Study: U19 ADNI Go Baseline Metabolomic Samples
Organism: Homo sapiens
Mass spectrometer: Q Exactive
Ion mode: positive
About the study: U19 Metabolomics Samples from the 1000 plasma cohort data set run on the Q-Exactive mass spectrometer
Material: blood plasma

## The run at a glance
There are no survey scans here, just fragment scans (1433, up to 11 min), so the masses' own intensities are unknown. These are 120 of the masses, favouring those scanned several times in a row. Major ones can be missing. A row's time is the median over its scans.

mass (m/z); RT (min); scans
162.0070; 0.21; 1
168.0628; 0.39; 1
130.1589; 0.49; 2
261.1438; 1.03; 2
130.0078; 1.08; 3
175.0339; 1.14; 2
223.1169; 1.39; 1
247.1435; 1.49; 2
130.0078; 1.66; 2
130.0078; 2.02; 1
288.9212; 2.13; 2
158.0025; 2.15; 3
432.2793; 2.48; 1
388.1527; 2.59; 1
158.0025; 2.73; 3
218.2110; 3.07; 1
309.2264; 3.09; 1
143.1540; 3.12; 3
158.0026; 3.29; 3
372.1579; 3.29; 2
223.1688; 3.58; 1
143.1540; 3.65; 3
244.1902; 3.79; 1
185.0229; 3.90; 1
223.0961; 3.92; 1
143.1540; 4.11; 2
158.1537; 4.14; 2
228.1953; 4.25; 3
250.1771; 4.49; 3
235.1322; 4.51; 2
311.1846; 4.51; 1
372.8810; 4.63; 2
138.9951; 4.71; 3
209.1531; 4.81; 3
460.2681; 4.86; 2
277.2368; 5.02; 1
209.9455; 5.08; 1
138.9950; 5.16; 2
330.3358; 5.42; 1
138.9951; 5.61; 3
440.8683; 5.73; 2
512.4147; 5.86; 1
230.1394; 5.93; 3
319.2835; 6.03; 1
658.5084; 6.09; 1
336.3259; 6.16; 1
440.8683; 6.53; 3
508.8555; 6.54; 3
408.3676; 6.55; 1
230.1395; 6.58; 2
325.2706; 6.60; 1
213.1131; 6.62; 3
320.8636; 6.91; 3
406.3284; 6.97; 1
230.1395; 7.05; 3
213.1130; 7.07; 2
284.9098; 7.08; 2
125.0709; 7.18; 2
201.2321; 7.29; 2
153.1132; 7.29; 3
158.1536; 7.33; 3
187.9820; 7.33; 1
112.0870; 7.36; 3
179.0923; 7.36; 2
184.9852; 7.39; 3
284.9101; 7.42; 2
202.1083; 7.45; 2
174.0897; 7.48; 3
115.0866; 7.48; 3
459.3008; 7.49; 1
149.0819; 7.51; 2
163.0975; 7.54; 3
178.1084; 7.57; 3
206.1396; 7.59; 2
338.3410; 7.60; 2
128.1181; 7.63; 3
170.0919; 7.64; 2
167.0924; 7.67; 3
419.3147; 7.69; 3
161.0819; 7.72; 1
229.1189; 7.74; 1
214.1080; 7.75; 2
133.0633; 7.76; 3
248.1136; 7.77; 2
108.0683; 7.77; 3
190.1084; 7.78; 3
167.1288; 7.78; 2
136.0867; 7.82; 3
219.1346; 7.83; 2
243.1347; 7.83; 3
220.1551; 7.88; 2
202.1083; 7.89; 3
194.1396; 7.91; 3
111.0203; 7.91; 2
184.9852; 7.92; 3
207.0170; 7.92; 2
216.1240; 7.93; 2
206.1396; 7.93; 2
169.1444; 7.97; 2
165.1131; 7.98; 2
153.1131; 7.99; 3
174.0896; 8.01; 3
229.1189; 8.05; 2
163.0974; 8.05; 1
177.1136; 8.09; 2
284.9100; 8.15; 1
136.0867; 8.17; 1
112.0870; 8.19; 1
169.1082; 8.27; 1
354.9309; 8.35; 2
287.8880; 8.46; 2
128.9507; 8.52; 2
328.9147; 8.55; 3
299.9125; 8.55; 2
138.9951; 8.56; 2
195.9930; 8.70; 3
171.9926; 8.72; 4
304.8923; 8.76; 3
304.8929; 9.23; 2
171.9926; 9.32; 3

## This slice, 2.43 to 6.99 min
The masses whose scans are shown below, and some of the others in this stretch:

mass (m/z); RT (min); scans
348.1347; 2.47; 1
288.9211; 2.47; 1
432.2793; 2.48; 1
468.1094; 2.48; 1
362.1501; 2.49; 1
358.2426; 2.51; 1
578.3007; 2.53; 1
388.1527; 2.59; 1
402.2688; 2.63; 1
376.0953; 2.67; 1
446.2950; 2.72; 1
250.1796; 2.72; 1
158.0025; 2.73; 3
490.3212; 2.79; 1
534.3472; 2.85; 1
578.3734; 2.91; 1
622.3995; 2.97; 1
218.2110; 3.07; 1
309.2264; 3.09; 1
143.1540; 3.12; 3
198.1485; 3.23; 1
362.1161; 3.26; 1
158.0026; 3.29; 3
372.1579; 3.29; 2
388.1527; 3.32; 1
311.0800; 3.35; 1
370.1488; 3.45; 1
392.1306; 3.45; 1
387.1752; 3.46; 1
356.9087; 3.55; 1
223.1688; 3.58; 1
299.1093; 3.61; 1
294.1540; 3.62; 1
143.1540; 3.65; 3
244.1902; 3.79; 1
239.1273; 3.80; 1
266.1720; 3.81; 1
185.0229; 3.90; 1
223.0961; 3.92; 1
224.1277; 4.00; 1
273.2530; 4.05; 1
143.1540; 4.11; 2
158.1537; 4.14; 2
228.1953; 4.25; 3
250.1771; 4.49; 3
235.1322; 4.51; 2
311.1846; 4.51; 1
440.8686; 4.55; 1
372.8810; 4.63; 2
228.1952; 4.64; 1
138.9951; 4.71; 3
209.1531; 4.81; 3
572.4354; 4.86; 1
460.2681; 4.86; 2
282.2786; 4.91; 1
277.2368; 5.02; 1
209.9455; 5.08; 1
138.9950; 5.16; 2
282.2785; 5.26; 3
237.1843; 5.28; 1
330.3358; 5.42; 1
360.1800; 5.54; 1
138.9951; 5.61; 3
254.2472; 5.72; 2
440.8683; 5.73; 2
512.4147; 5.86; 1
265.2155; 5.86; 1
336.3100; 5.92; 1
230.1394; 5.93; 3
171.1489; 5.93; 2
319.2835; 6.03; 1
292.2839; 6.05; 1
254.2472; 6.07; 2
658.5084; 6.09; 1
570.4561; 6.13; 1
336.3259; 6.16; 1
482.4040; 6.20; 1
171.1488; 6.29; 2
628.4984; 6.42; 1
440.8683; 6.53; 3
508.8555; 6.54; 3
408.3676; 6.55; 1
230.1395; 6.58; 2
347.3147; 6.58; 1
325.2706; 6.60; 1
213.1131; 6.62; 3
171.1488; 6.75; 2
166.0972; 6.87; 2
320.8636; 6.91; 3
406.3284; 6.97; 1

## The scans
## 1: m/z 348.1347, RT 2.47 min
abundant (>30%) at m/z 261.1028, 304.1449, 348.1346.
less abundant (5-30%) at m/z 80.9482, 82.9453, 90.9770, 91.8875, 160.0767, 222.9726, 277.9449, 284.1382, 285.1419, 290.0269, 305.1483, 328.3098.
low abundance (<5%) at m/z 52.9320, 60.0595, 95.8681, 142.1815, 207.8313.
Likely formula C17H18FN3O4 ([M+H]+, ion C17H19FN3O4+). Estimated probability 0.75. Likely class: Quinolines and derivatives.
Structure candidates for C17H18FN3O4 [M+H]+, most likely first: Ofloxacin impurity e, CC1COc2c(N3CCNCC3)c(F)cc3c(=O)c(C(=O)O)cn1c23 0.30; CC1COc2c(F)c(N3CCNCC3)cc3c(=O)c(C(=O)O)cn1c23 (in silico) 0.04; other 0.66
Fragment ions: 348.1346: precursor; 304.1449: C16H19FN3O2+ loss of CO2; 284.1382: C16H18N3O2+ loss of CHFO2; 160.0767: C7H11FNO2+ loss of C10H8N2O2

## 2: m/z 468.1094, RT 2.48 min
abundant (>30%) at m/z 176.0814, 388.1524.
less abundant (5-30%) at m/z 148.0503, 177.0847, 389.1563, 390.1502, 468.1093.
Likely formula C19H22ClN5O5S ([M+H]+, ion C19H23ClN5O5S+). Estimated probability 0.97. Likely class: Diazinanes.
Structure candidates for C19H22ClN5O5S [M+H]+, most likely first: O=c1n(CCCN2CCN(c3ccc(OS(=O)(=O)O)c(Cl)c3)CC2)nc2ccccn12 (in silico) 0.14; O=c1n(CCCN2CCN(c3ccc(Cl)c(OS(=O)(=O)O)c3)CC2)nc2ccccn12 (in silico) 0.08; other 0.78
Fragment ions: 468.1093: precursor; 388.1524: C19H23ClN5O2+ loss of SO3; 176.0814: C9H10N3O+; 148.0503: C7H6N3O+

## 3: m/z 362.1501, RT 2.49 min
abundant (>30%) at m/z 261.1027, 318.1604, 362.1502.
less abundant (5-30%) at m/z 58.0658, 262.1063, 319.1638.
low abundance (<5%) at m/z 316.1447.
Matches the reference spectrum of Levofloxacin. Formula C18H20FN3O4, ion [M+H]+, structure CC1COc2c(N3CCN(C)CC3)c(F)cc3c(=O)c(C(=O)O)cn1c23. Stereochemistry is not determined. Class: Organoheterocyclic compounds > Quinolines and derivatives.
Fragment ions: 362.1502: precursor; 318.1604: C17H21FN3O2+ loss of CO2; 316.1447: C17H19FN3O2+ loss of CH2O2; 58.0658: C3H8N+

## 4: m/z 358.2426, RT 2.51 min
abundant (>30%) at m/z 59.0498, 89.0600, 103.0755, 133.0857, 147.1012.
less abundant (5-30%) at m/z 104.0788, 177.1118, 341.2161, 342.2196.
[M+NH4]+ of C15H32O8, probably COCCOCCOCCOCCOCCOCCOCCO. Estimated probability 0.75. Likely class: Organooxygen compounds.
Structure candidates for C15H32O8 [M+NH4]+, most likely first: COCCOCCOCCOCCOCCOCCOCCO 0.75; other 0.25
Fragment ions: 341.2161: C15H33O8+ loss of NH3; 177.1118: C8H17O4+; 147.1012: C7H15O3+ from *CCOCCOCCOC; 133.0857: C6H13O3+; 103.0755: C5H11O2+ from *CCOCCOC; 89.0600: C4H9O2+; 59.0498: C3H7O+

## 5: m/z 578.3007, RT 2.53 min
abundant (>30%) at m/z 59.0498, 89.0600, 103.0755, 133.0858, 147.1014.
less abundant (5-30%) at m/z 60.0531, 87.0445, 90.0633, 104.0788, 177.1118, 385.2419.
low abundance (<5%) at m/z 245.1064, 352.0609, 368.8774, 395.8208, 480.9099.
Low-mass fragments fit 147.1014 C7H15O3+, 133.0858 C6H13O3+, 103.0755 C5H11O2+, 89.0600 C4H9O2+, 87.0445 C4H7O2+. Often a marker: 133.0858 (polyethylene glycol unit), 89.0600 (polyethylene glycol unit); isomers are possible.

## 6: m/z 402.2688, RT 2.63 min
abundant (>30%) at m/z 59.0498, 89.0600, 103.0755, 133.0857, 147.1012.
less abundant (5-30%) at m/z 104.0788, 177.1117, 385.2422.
[M+NH4]+ of C17H36O9, probably COCCOCCOCCOCCOCCOCCOCCOCCO. Estimated probability 0.76. Likely class: Organooxygen compounds.
Structure candidates for C17H36O9 [M+NH4]+, most likely first: COCCOCCOCCOCCOCCOCCOCCOCCO 0.76; other 0.24
Fragment ions: 385.2422: C17H37O9+ loss of NH3; 177.1117: C8H17O4+; 147.1012: C7H15O3+ from *CCOCCOCCOC; 133.0857: C6H13O3+; 103.0755: C5H11O2+ from *CCOCCOC; 89.0600: C4H9O2+; 59.0498: C3H7O+

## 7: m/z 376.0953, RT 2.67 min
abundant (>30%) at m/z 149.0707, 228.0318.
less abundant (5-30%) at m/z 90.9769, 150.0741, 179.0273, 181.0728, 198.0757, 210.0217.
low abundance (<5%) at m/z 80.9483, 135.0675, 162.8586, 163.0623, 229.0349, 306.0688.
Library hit: O(C)c1ccc2[nH]c(S(=O)Cc3ncc(C(=O)O)c(OC)c3C)nc2c1; C17H17N3O5S; [M+H]+. Isomers are not excluded.
Fragment ions: 228.0318: C9H10NO4S+ from *S(=O)Cc1ncc(C(=O)O)c(OC)c1C; 210.0217: C9H8NO3S+ loss of C8H10N2O2; 198.0757: C9H12NO4+ loss of C8H6N2OS; 179.0273: C8H7N2OS+ loss of C9H11NO4; 149.0707: C8H9N2O+ from *c1nc2cc(OC)ccc2[nH]1

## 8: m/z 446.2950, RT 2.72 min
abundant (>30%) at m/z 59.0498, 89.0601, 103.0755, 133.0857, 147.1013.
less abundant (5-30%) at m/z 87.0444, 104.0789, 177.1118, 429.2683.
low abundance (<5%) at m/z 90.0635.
[M+NH4]+ of C19H40O10, probably nonaethylene glycol monomethyl ether, COCCOCCOCCOCCOCCOCCOCCOCCOCCO. Estimated probability 0.74. Likely class: Organooxygen compounds.
Structure candidates for C19H40O10 [M+NH4]+, most likely first: nonaethylene glycol monomethyl ether, COCCOCCOCCOCCOCCOCCOCCOCCOCCO 0.74; other 0.26
Fragment ions: 429.2683: C19H41O10+ loss of NH3; 177.1118: C8H17O4+; 147.1013: C7H15O3+ from *CCOCCOCCOC; 133.0857: C6H13O3+; 103.0755: C5H11O2+ from *CCOCCOC; 89.0601: C4H9O2+; 87.0444: C4H7O2+; 59.0498: C3H7O+

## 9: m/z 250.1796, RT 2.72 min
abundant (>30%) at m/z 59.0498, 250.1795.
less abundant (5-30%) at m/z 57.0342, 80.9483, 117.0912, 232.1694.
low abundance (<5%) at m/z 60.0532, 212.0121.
The ion is C15H24NO2+. Estimated probability 0.99.
Fragment ions: 250.1795: precursor; 232.1694: C15H22NO+ loss of H2O; 117.0912: C6H13O2+ loss of C9H11N; 59.0498: C3H7O+ loss of C12H17NO; 57.0342: C3H5O+ loss of C12H19NO

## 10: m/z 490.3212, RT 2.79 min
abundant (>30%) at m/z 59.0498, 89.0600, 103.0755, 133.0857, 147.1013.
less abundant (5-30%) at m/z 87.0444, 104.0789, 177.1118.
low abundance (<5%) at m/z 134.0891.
[M+NH4]+ of C21H44O11, probably COCCOCCOCCOCCOCCOCCOCCOCCOCCOCCO. Estimated probability 0.73. Likely class: Organooxygen compounds.
Structure candidates for C21H44O11 [M+NH4]+, most likely first: COCCOCCOCCOCCOCCOCCOCCOCCOCCOCCO 0.73; other 0.27
Fragment ions: 177.1118: C8H17O4+; 147.1013: C7H15O3+ from *CCOCCOCCOC; 133.0857: C6H13O3+; 103.0755: C5H11O2+ from *CCOCCOC; 89.0600: C4H9O2+; 87.0444: C4H7O2+; 59.0498: C3H7O+

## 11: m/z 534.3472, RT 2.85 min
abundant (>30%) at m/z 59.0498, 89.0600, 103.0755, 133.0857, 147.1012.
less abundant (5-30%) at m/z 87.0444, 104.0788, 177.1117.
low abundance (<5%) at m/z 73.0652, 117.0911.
[M+NH4]+ of C23H48O12, probably COCCOCCOCCOCCOCCOCCOCCOCCOCCOCCOCCO. Estimated probability 0.72. Likely class: Organooxygen compounds.
Structure candidates for C23H48O12 [M+NH4]+, most likely first: COCCOCCOCCOCCOCCOCCOCCOCCOCCOCCOCCO 0.72; other 0.28
Fragment ions: 177.1117: C8H17O4+; 147.1012: C7H15O3+ from *CCOCCOCCOC; 133.0857: C6H13O3+; 117.0911: C6H13O2+; 103.0755: C5H11O2+ from *CCOCCOC; 89.0600: C4H9O2+; 87.0444: C4H7O2+; 73.0652: C4H9O+; 59.0498: C3H7O+

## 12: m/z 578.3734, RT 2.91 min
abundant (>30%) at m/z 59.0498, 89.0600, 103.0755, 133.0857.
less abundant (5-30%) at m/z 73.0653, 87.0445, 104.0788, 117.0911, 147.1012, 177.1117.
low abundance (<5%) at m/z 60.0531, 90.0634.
[M+NH4]+ of C25H52O13, probably COCCOCCOCCOCCOCCOCCOCCOCCOCCOCCOCCOCCO. Estimated probability 0.73. Likely class: Organooxygen compounds.
Structure candidates for C25H52O13 [M+NH4]+, most likely first: COCCOCCOCCOCCOCCOCCOCCOCCOCCOCCOCCOCCO 0.73; other 0.27
Fragment ions: 177.1117: C8H17O4+; 147.1012: C7H15O3+ from *CCOCCOCCOC; 133.0857: C6H13O3+; 117.0911: C6H13O2+; 103.0755: C5H11O2+ from *CCOCCOC; 89.0600: C4H9O2+; 87.0445: C4H7O2+; 73.0653: C4H9O+; 59.0498: C3H7O+

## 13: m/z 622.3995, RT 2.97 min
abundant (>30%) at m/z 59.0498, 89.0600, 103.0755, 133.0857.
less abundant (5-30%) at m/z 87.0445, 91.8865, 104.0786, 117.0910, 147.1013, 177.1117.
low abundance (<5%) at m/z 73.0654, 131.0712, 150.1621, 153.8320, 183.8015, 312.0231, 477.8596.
Tentatively COCCOCCOCCOCCOCCOCCOCCOCCOCCOCCOCCOCCOCCO (C27H56O14, [M+NH4]+). Estimated probability 0.65. Likely class: Organooxygen compounds.
Structure candidates for C27H56O14 [M+NH4]+, most likely first: COCCOCCOCCOCCOCCOCCOCCOCCOCCOCCOCCOCCOCCO 0.65; other 0.35
Fragment ions: 177.1117: C8H17O4+; 147.1013: C7H15O3+; 133.0857: C6H13O3+; 131.0712: C6H11O3+; 117.0910: C6H13O2+; 103.0755: C5H11O2+; 89.0600: C4H9O2+; 87.0445: C4H7O2+; 73.0654: C4H9O+; 59.0498: C3H7O+

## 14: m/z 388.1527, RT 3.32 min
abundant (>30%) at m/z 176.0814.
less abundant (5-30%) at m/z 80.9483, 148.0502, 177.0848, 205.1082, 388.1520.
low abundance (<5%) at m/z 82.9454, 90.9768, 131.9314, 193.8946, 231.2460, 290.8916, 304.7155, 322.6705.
Low-mass fragments fit 148.0502 C7H6N3O+. Tentative formulas, best first: C19H23ClN5O2+ 0.33.

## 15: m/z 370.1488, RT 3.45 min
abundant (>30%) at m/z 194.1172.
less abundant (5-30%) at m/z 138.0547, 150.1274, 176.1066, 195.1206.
Likely formula C17H23NO8 ([M+H]+, ion C17H24NO8+). Estimated probability 0.96. Likely class: Organooxygen compounds.
Structure candidates for C17H23NO8 [M+H]+, most likely first: CCCCNc1ccc(C(=O)OC2OC(C(=O)O)C(O)C(O)C2O)cc1 (in silico) 0.14; CCCCN(C(=O)OC1OC(C(=O)O)C(O)C(O)C1O)c1ccccc1 (in silico) 0.03; other 0.83
Fragment ions: 194.1172: C11H16NO2+ loss of C6H8O6; 176.1066: C11H14NO+ loss of C6H10O7; 150.1274: C10H16N+; 138.0547: C7H8NO2+

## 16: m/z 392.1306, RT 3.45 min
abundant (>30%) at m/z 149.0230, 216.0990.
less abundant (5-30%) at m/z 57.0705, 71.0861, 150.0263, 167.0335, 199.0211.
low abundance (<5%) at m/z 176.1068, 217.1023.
Comes out with scan 15, and together they fit one molecule, C17H23NO8, as [M+H]+ there and [M+Na]+ here. That would make the ion C17H23NNaO8+.
Fragment ions: 216.0990: C11H15NNaO2+ loss of C6H8O6; 199.0211: C6H8NaO6+ loss of C11H15NO2; 176.1068: C11H14NO+; 167.0335: C8H7O4+; 149.0230: C8H5O3+; 71.0861: C5H11+; 57.0705: C4H9+

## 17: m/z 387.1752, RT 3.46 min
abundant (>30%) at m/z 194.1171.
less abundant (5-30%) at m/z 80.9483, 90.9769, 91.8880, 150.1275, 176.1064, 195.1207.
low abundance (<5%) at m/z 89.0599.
Elutes with scan 15, and the two masses fit one molecule, C17H23NO8, as [M+H]+ there and [M+NH4]+ here. The ion is then C17H27N2O8+.
Fragment ions: 194.1171: C11H16NO2+ loss of C6H11NO6; 176.1064: C11H14NO+; 150.1275: C10H16N+; 89.0599: C4H9O2+

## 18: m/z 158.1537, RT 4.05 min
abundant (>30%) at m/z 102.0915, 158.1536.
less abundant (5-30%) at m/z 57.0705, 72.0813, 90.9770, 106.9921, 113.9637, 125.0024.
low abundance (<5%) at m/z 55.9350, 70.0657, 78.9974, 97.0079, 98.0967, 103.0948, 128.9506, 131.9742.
The ion is C9H20NO+. Estimated probability 1.00.
Fragment ions: 158.1536: precursor; 102.0915: C5H12NO+ loss of C4H8; 98.0967: C6H12N+ loss of C3H8O; 72.0813: C4H10N+ loss of C5H10O; 70.0657: C4H8N+ loss of C5H12O; 57.0705: C4H9+ loss of C5H11NO

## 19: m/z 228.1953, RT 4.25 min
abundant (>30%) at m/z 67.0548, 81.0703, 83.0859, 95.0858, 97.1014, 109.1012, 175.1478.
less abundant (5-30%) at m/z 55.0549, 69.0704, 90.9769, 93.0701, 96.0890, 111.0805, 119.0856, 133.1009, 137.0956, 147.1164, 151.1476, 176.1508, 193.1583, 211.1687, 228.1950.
The ion is C13H26NO2+. Estimated probability 1.00. Likely class: Fatty Acyls.
Fragment ions: 228.1950: precursor; 211.1687: C13H23O2+ loss of NH3; 193.1583: C13H21O+ loss of H2O + NH3; 175.1478: C13H19+ loss of 2 H2O + NH3; 151.1476: C11H19+ loss of C2H7NO2; 147.1164: C11H15+; 133.1009: C10H13+; 119.0856: C9H11+; 111.0805: C7H11O+ loss of C6H15NO; 109.1012: C8H13+ loss of C5H13NO2; 97.1014: C7H13+ loss of C6H13NO2; 95.0858: C7H11+ loss of C6H15NO2; 93.0701: C7H9+; 83.0859: C6H11+ loss of C7H15NO2; 81.0703: C6H9+ loss of C7H17NO2; 69.0704: C5H9+ loss of C8H17NO2; 67.0548: C5H7+ loss of C8H19NO2; 55.0549: C4H7+ loss of C9H19NO2

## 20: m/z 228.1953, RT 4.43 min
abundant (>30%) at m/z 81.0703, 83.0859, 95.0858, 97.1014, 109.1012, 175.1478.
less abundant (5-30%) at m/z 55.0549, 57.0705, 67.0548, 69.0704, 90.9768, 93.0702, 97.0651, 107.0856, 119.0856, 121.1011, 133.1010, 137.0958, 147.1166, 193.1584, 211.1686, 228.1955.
The ion is C13H26NO2+. Estimated probability 1.00.
Fragment ions: 228.1955: precursor; 211.1686: C13H23O2+ loss of NH3; 193.1584: C13H21O+ loss of H2O + NH3; 175.1478: C13H19+ loss of 2 H2O + NH3; 147.1166: C11H15+; 133.1010: C10H13+; 121.1011: C9H13+; 119.0856: C9H11+; 109.1012: C8H13+ loss of C5H13NO2; 107.0856: C8H11+; 97.1014: C7H13+ loss of C6H13NO2; 97.0651: C6H9O+ loss of C7H17NO; 95.0858: C7H11+ loss of C6H15NO2; 93.0702: C7H9+; 83.0859: C6H11+ loss of C7H15NO2; 81.0703: C6H9+ loss of C7H17NO2; 69.0704: C5H9+ loss of C8H17NO2; 67.0548: C5H7+ loss of C8H19NO2; 57.0705: C4H9+ loss of C9H17NO2; 55.0549: C4H7+ loss of C9H19NO2

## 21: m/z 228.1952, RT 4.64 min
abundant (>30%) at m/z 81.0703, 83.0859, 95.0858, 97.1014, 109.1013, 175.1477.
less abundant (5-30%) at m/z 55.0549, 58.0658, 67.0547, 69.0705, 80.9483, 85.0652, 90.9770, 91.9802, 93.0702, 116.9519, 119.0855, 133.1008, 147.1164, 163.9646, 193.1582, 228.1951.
The ion is C13H26NO2+. Estimated probability 1.00.
Fragment ions: 228.1951: precursor; 193.1582: C13H21O+ loss of H2O + NH3; 175.1477: C13H19+ loss of 2 H2O + NH3; 147.1164: C11H15+; 133.1008: C10H13+; 119.0855: C9H11+; 109.1013: C8H13+ loss of C5H13NO2; 97.1014: C7H13+ loss of C6H13NO2; 95.0858: C7H11+ loss of C6H15NO2; 93.0702: C7H9+; 85.0652: C5H9O+ loss of C8H17NO; 83.0859: C6H11+ loss of C7H15NO2; 81.0703: C6H9+ loss of C7H17NO2; 69.0705: C5H9+ loss of C8H17NO2; 67.0547: C5H7+ loss of C8H19NO2; 58.0658: C3H8N+ loss of C10H18O2; 55.0549: C4H7+ loss of C9H19NO2

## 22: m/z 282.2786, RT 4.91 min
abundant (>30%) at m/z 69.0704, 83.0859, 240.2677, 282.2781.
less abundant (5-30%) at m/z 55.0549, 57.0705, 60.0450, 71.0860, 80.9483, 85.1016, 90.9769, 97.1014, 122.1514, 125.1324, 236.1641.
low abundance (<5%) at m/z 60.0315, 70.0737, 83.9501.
The ion is C18H36NO+. Estimated probability 1.00.
Structure candidates, most likely first: N-[(E)-hexadec-2-enyl]acetamide, CCCCCCCCCCCCCC=CCNC(C)=O as [M+H]+ 0.44; N-[(2S,3R)-3-hydroxyhexadecan-2-yl]acetamide, CCCCCCCCCCCCCC(O)C(C)NC(C)=O as [M+H-H2O]+ 0.08; other 0.48
Fragment ions: 282.2781: precursor; 240.2677: C16H34N+ loss of C2H2O; 125.1324: C9H17+ loss of C9H19NO; 97.1014: C7H13+ loss of C11H23NO; 85.1016: C6H13+ loss of C12H23NO; 83.0859: C6H11+ loss of C12H25NO; 71.0860: C5H11+; 69.0704: C5H9+; 60.0450: C2H6NO+; 57.0705: C4H9+; 55.0549: C4H7+

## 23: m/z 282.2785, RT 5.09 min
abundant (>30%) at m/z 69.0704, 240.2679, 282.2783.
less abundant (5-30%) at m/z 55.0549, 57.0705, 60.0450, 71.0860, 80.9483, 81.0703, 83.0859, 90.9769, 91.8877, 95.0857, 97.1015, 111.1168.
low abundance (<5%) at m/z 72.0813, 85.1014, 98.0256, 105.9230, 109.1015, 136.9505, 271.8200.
The ion is C18H36NO+. Estimated probability 1.00.
Structure candidates, most likely first: N-[(E)-hexadec-2-enyl]acetamide, CCCCCCCCCCCCCC=CCNC(C)=O as [M+H]+ 0.44; N-[(2S,3R)-3-hydroxyhexadecan-2-yl]acetamide, CCCCCCCCCCCCCC(O)C(C)NC(C)=O as [M+H-H2O]+ 0.08; other 0.48
Fragment ions: 282.2783: precursor; 240.2679: C16H34N+ loss of C2H2O; 111.1168: C8H15+ loss of C10H21NO; 109.1015: C8H13+ loss of C10H23NO; 97.1015: C7H13+ loss of C11H23NO; 95.0857: C7H11+ loss of C11H25NO; 85.1014: C6H13+ loss of C12H23NO; 83.0859: C6H11+ loss of C12H25NO; 81.0703: C6H9+; 72.0813: C4H10N+; 71.0860: C5H11+; 69.0704: C5H9+; 60.0450: C2H6NO+; 57.0705: C4H9+; 55.0549: C4H7+

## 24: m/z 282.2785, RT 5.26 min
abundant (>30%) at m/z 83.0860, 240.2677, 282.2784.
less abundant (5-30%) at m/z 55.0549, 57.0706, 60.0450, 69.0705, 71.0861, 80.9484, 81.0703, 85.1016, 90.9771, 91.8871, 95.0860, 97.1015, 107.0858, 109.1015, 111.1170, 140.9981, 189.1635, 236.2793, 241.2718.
The ion is C18H36NO+. Estimated probability 1.00.
Structure candidates, most likely first: N-[(E)-hexadec-2-enyl]acetamide, CCCCCCCCCCCCCC=CCNC(C)=O as [M+H]+ 0.44; N-[(2S,3R)-3-hydroxyhexadecan-2-yl]acetamide, CCCCCCCCCCCCCC(O)C(C)NC(C)=O as [M+H-H2O]+ 0.08; other 0.48
Fragment ions: 282.2784: precursor; 240.2677: C16H34N+ loss of C2H2O; 111.1170: C8H15+ loss of C10H21NO; 109.1015: C8H13+ loss of C10H23NO; 107.0858: C8H11+; 97.1015: C7H13+ loss of C11H23NO; 95.0860: C7H11+ loss of C11H25NO; 85.1016: C6H13+ loss of C12H23NO; 83.0860: C6H11+ loss of C12H25NO; 81.0703: C6H9+; 71.0861: C5H11+; 69.0705: C5H9+; 60.0450: C2H6NO+; 57.0706: C4H9+; 55.0549: C4H7+

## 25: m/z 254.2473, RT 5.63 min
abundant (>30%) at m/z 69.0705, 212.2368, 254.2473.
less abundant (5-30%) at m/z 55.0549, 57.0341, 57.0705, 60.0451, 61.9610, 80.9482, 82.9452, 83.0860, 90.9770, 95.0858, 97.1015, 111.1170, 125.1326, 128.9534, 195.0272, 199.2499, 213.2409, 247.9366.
The ion is C16H32NO+. Estimated probability 1.00.
Structure candidates, most likely first: N-[(Z)-tetradec-9-enyl]acetamide, CCCCC=CCCCCCCCCNC(C)=O as [M+H]+ 0.12; N-(3-hydroxytetradecan-2-yl)acetamide, CCCCCCCCCCCC(O)C(C)NC(C)=O as [M+H-H2O]+ 0.07; other 0.81
Fragment ions: 254.2473: precursor; 212.2368: C14H30N+ loss of C2H2O; 125.1326: C9H17+ loss of C7H15NO; 111.1170: C8H15+ loss of C8H17NO; 97.1015: C7H13+ loss of C9H19NO; 95.0858: C7H11+ loss of C9H21NO; 83.0860: C6H11+ loss of C10H21NO; 69.0705: C5H9+ loss of C11H23NO; 60.0451: C2H6NO+ loss of C14H26; 57.0705: C4H9+ loss of C12H23NO; 57.0341: C3H5O+ loss of C13H27N; 55.0549: C4H7+ loss of C12H25NO

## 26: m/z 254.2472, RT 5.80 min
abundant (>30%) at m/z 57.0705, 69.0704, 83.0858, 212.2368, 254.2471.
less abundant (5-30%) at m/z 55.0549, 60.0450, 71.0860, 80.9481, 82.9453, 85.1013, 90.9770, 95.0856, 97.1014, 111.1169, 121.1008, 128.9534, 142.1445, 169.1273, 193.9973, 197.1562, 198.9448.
The ion is C16H32NO+. Estimated probability 1.00.
Structure candidates, most likely first: N-[(Z)-tetradec-9-enyl]acetamide, CCCCC=CCCCCCCCCNC(C)=O as [M+H]+ 0.12; N-(3-hydroxytetradecan-2-yl)acetamide, CCCCCCCCCCCC(O)C(C)NC(C)=O as [M+H-H2O]+ 0.07; other 0.81
Fragment ions: 254.2471: precursor; 212.2368: C14H30N+ loss of C2H2O; 121.1008: C9H13+; 111.1169: C8H15+ loss of C8H17NO; 97.1014: C7H13+ loss of C9H19NO; 95.0856: C7H11+ loss of C9H21NO; 85.1013: C6H13+ loss of C10H19NO; 83.0858: C6H11+ loss of C10H21NO; 71.0860: C5H11+ loss of C11H21NO; 69.0704: C5H9+ loss of C11H23NO; 60.0450: C2H6NO+ loss of C14H26; 57.0705: C4H9+ loss of C12H23NO; 55.0549: C4H7+ loss of C12H25NO

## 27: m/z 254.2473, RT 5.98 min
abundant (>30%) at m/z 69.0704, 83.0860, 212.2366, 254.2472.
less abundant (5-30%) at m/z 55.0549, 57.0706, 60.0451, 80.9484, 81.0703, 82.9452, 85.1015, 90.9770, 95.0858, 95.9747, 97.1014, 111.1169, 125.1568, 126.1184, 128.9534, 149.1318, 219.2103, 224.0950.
The ion is C16H32NO+. Estimated probability 1.00.
Structure candidates, most likely first: N-[(Z)-tetradec-9-enyl]acetamide, CCCCC=CCCCCCCCCNC(C)=O as [M+H]+ 0.12; N-(3-hydroxytetradecan-2-yl)acetamide, CCCCCCCCCCCC(O)C(C)NC(C)=O as [M+H-H2O]+ 0.07; other 0.81
Fragment ions: 254.2472: precursor; 219.2103: C16H27+ loss of H2O + NH3; 212.2366: C14H30N+ loss of C2H2O; 111.1169: C8H15+ loss of C8H17NO; 97.1014: C7H13+ loss of C9H19NO; 95.0858: C7H11+ loss of C9H21NO; 85.1015: C6H13+ loss of C10H19NO; 83.0860: C6H11+ loss of C10H21NO; 81.0703: C6H9+ loss of C10H23NO; 69.0704: C5H9+ loss of C11H23NO; 60.0451: C2H6NO+ loss of C14H26; 57.0706: C4H9+ loss of C12H23NO; 55.0549: C4H7+ loss of C12H25NO

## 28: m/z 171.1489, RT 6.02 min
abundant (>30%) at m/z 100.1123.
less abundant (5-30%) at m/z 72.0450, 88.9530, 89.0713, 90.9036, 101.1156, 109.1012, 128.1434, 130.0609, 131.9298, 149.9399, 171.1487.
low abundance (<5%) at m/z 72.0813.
Likely formula C9H18N2O ([M+H]+, ion C9H19N2O+). Estimated probability 0.90.
Structure candidates for C9H18N2O [M+H]+, most likely first: 2-amino-N-cyclohexylpropanamide, CC(N)C(=O)NC1CCCCC1 0.21; other 0.79
Fragment ions: 171.1487: precursor; 128.1434: C8H18N+ loss of HNCO; 109.1012: C8H13+ loss of CH6N2O; 100.1123: C6H14N+ loss of C3H5NO; 89.0713: C3H9N2O+ loss of C6H10; 72.0813: C4H10N+ loss of C5H9NO; 72.0450: C3H6NO+ loss of C6H13N

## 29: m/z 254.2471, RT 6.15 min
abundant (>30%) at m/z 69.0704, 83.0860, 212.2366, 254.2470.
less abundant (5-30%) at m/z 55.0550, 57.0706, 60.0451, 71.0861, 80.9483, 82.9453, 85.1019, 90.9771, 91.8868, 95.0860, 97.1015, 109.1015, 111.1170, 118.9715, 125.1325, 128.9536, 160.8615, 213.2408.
The ion is C16H32NO+. Estimated probability 1.00.
Structure candidates, most likely first: N-[(Z)-tetradec-9-enyl]acetamide, CCCCC=CCCCCCCCCNC(C)=O as [M+H]+ 0.12; N-(3-hydroxytetradecan-2-yl)acetamide, CCCCCCCCCCCC(O)C(C)NC(C)=O as [M+H-H2O]+ 0.07; other 0.81
Fragment ions: 254.2470: precursor; 212.2366: C14H30N+ loss of C2H2O; 125.1325: C9H17+ loss of C7H15NO; 111.1170: C8H15+ loss of C8H17NO; 109.1015: C8H13+ loss of C8H19NO; 97.1015: C7H13+ loss of C9H19NO; 95.0860: C7H11+ loss of C9H21NO; 85.1019: C6H13+ loss of C10H19NO; 83.0860: C6H11+ loss of C10H21NO; 71.0861: C5H11+ loss of C11H21NO; 69.0704: C5H9+ loss of C11H23NO; 60.0451: C2H6NO+ loss of C14H26; 57.0706: C4H9+ loss of C12H23NO; 55.0550: C4H7+ loss of C12H25NO

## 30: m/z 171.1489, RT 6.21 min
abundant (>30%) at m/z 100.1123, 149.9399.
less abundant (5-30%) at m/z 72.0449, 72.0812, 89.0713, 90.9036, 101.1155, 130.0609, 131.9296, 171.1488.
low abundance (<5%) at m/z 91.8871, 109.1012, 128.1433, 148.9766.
Likely formula C9H18N2O ([M+H]+, ion C9H19N2O+). Estimated probability 0.90.
Structure candidates for C9H18N2O [M+H]+, most likely first: 2-amino-N-cyclohexylpropanamide, CC(N)C(=O)NC1CCCCC1 0.21; other 0.79
Fragment ions: 171.1488: precursor; 128.1433: C8H18N+ loss of HNCO; 109.1012: C8H13+ loss of CH6N2O; 100.1123: C6H14N+ loss of C3H5NO; 89.0713: C3H9N2O+ loss of C6H10; 72.0812: C4H10N+ loss of C5H9NO; 72.0449: C3H6NO+ loss of C6H13N

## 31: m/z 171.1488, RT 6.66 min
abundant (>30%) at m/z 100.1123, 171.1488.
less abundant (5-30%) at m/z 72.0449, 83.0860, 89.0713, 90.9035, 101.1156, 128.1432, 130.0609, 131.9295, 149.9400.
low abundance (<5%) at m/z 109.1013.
Likely formula C9H18N2O ([M+H]+, ion C9H19N2O+). Estimated probability 0.90.
Structure candidates for C9H18N2O [M+H]+, most likely first: 2-amino-N-cyclohexylpropanamide, CC(N)C(=O)NC1CCCCC1 0.21; other 0.79
Fragment ions: 171.1488: precursor; 128.1432: C8H18N+ loss of HNCO; 109.1013: C8H13+ loss of CH6N2O; 100.1123: C6H14N+ loss of C3H5NO; 89.0713: C3H9N2O+ loss of C6H10; 83.0860: C6H11+ loss of C3H8N2O; 72.0449: C3H6NO+ loss of C6H13N

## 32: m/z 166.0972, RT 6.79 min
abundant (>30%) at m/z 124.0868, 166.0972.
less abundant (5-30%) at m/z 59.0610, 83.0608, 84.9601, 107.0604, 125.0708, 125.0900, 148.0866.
Likely formula C8H11N3O ([M+H]+, ion C8H12N3O+). Estimated probability 0.86.
Structure candidates for C8H11N3O [M+H]+, most likely first: N-(2,4-diaminophenyl)acetamide, CC(=O)Nc1ccc(N)cc1N 0.08; CC(=O)Nc1cnc(C)nc1C (in silico) 0.05; N-(2,5-dimethylpyrimidin-4-yl)acetamide, CC(=O)Nc1nc(C)ncc1C (in silico) 0.03; other 0.84
Fragment ions: 166.0972: precursor; 148.0866: C8H10N3+ loss of H2O; 125.0708: C6H9N2O+ loss of C2H3N; 124.0868: C6H10N3+ loss of C2H2O; 107.0604: C6H7N2+ loss of C2H5NO; 83.0608: C4H7N2+ loss of C4H5NO; 59.0610: C2H7N2+ loss of C6H5NO

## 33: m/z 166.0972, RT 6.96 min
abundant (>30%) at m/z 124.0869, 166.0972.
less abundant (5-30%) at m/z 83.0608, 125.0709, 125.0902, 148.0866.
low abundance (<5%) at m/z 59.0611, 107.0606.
Likely formula C8H11N3O ([M+H]+, ion C8H12N3O+). Estimated probability 0.87.
Structure candidates for C8H11N3O [M+H]+, most likely first: N-(2,5-dimethylpyrimidin-4-yl)acetamide, CC(=O)Nc1nc(C)ncc1C (in silico) 0.09; CC(=O)Nc1cnc(C)nc1C (in silico) 0.04; CC(=O)Nc1nc(C)cnc1C (in silico) 0.04; other 0.83
Fragment ions: 166.0972: precursor; 148.0866: C8H10N3+ loss of H2O; 125.0709: C6H9N2O+ loss of C2H3N; 124.0869: C6H10N3+ loss of C2H2O; 107.0606: C6H7N2+ loss of C2H5NO; 83.0608: C4H7N2+ loss of C4H5NO; 59.0611: C2H7N2+ loss of C6H5NO

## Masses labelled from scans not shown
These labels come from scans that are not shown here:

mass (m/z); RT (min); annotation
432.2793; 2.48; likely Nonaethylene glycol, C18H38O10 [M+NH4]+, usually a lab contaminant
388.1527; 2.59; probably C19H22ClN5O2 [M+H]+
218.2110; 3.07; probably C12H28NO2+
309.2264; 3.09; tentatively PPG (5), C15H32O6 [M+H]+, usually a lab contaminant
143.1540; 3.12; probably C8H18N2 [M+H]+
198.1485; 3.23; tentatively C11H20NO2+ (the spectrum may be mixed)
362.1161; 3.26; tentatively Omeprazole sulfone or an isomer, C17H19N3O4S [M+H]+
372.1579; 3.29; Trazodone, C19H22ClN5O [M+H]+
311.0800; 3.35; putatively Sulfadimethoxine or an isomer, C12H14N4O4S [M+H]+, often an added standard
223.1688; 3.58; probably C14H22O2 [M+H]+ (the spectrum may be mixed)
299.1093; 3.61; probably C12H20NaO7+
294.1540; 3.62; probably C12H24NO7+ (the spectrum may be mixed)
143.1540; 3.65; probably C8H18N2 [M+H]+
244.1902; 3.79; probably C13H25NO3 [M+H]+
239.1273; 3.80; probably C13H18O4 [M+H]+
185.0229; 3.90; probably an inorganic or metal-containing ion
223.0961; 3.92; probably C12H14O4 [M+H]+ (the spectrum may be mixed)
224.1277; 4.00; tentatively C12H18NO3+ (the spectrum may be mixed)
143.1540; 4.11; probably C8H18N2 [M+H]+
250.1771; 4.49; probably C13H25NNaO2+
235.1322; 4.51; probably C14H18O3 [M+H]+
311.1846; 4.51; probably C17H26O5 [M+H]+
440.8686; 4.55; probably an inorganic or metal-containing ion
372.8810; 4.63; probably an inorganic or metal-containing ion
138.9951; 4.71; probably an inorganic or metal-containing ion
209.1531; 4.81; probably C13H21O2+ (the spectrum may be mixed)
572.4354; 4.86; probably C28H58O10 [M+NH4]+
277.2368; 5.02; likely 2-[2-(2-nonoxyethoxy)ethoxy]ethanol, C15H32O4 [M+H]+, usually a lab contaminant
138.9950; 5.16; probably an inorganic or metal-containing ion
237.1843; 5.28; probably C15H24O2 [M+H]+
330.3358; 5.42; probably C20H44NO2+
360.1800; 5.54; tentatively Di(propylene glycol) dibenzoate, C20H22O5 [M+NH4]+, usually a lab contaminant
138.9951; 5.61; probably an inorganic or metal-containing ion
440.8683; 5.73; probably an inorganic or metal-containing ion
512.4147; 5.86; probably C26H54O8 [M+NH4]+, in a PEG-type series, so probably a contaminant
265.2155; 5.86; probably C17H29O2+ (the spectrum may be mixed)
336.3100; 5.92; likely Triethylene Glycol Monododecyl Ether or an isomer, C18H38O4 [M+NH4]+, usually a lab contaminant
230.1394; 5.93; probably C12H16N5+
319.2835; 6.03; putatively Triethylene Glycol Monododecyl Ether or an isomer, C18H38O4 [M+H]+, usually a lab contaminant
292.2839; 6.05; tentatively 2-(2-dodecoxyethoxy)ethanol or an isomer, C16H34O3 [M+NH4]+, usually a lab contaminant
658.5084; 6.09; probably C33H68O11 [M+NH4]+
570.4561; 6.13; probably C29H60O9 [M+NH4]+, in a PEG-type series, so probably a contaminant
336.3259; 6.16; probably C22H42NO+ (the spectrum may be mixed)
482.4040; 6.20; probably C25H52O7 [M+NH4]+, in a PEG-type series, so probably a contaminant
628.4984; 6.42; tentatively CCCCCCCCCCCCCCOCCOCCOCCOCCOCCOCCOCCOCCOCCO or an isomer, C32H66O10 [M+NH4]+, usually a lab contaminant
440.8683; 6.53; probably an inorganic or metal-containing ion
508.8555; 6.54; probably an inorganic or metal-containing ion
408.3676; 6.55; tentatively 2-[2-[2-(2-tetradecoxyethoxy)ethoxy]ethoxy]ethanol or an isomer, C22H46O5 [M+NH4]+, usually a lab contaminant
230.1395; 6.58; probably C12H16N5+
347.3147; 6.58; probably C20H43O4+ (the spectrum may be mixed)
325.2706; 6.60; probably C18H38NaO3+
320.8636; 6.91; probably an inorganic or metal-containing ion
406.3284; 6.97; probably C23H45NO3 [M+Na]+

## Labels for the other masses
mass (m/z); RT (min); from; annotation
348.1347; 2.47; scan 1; probably C17H18FN3O4 [M+H]+
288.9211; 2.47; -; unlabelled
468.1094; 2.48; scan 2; probably C19H22ClN5O5S [M+H]+
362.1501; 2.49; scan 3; putatively Levofloxacin, C18H20FN3O4 [M+H]+
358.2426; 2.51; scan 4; likely COCCOCCOCCOCCOCCOCCOCCO, C15H32O8 [M+NH4]+, usually a lab contaminant
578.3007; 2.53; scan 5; unlabelled
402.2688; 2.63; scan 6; likely COCCOCCOCCOCCOCCOCCOCCOCCO, C17H36O9 [M+NH4]+, usually a lab contaminant
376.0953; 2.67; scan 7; putatively COc1ccc2[nH]c(S(=O)Cc3ncc(C(=O)O)c(OC)c3C)nc2c1, C17H17N3O5S [M+H]+
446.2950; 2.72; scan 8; likely nonaethylene glycol monomethyl ether, C19H40O10 [M+NH4]+, usually a lab contaminant
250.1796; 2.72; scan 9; C15H24NO2+
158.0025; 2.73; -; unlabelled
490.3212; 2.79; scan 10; likely COCCOCCOCCOCCOCCOCCOCCOCCOCCOCCO, C21H44O11 [M+NH4]+, usually a lab contaminant
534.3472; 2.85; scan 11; likely COCCOCCOCCOCCOCCOCCOCCOCCOCCOCCOCCO, C23H48O12 [M+NH4]+, usually a lab contaminant
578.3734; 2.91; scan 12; likely COCCOCCOCCOCCOCCOCCOCCOCCOCCOCCOCCOCCO, C25H52O13 [M+NH4]+, usually a lab contaminant
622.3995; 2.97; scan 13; tentatively COCCOCCOCCOCCOCCOCCOCCOCCOCCOCCOCCOCCOCCO, C27H56O14 [M+NH4]+, usually a lab contaminant
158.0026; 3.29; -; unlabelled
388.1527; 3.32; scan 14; unlabelled
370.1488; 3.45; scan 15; probably C17H23NO8 [M+H]+
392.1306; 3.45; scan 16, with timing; probably [M+Na]+ of the molecule that gives 370.1488 (C17H23NO8)
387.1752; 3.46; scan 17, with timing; probably [M+NH4]+ of the molecule that gives 370.1488 (C17H23NO8)
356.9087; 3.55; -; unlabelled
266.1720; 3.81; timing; probably [M+Na]+ of the molecule that gives 244.1902 (C13H25NO3)
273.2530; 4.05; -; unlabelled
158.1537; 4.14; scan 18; C9H20NO+
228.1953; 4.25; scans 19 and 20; C13H26NO2+
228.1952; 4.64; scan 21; C13H26NO2+
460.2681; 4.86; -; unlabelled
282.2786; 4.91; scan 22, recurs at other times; C18H36NO+ (perhaps background, or a peak's tail)
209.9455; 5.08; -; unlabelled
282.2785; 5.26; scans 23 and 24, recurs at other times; C18H36NO+ (perhaps background, or a peak's tail)
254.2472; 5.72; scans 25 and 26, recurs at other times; C16H32NO+ (perhaps background, or a peak's tail)
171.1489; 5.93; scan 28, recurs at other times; probably C9H18N2O [M+H]+ (perhaps background, or a peak's tail)
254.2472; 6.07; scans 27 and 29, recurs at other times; C16H32NO+ (perhaps background, or a peak's tail)
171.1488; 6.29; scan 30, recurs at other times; probably C9H18N2O [M+H]+ (perhaps background, or a peak's tail)
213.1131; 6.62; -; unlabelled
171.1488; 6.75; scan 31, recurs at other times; probably C9H18N2O [M+H]+ (perhaps background, or a peak's tail)
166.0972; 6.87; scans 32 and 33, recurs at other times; probably C8H11N3O [M+H]+ (perhaps background, or a peak's tail)

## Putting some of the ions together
- At 3.45 min, 3 masses probably come from one molecule, C17H23NO8: 370.1488 [M+H]+, 392.1306 [M+Na]+ and 387.1752 [M+NH4]+.
- At 3.79 min, 2 masses probably come from one molecule, C13H25NO3: 244.1902 [M+H]+ and 266.1720 [M+Na]+.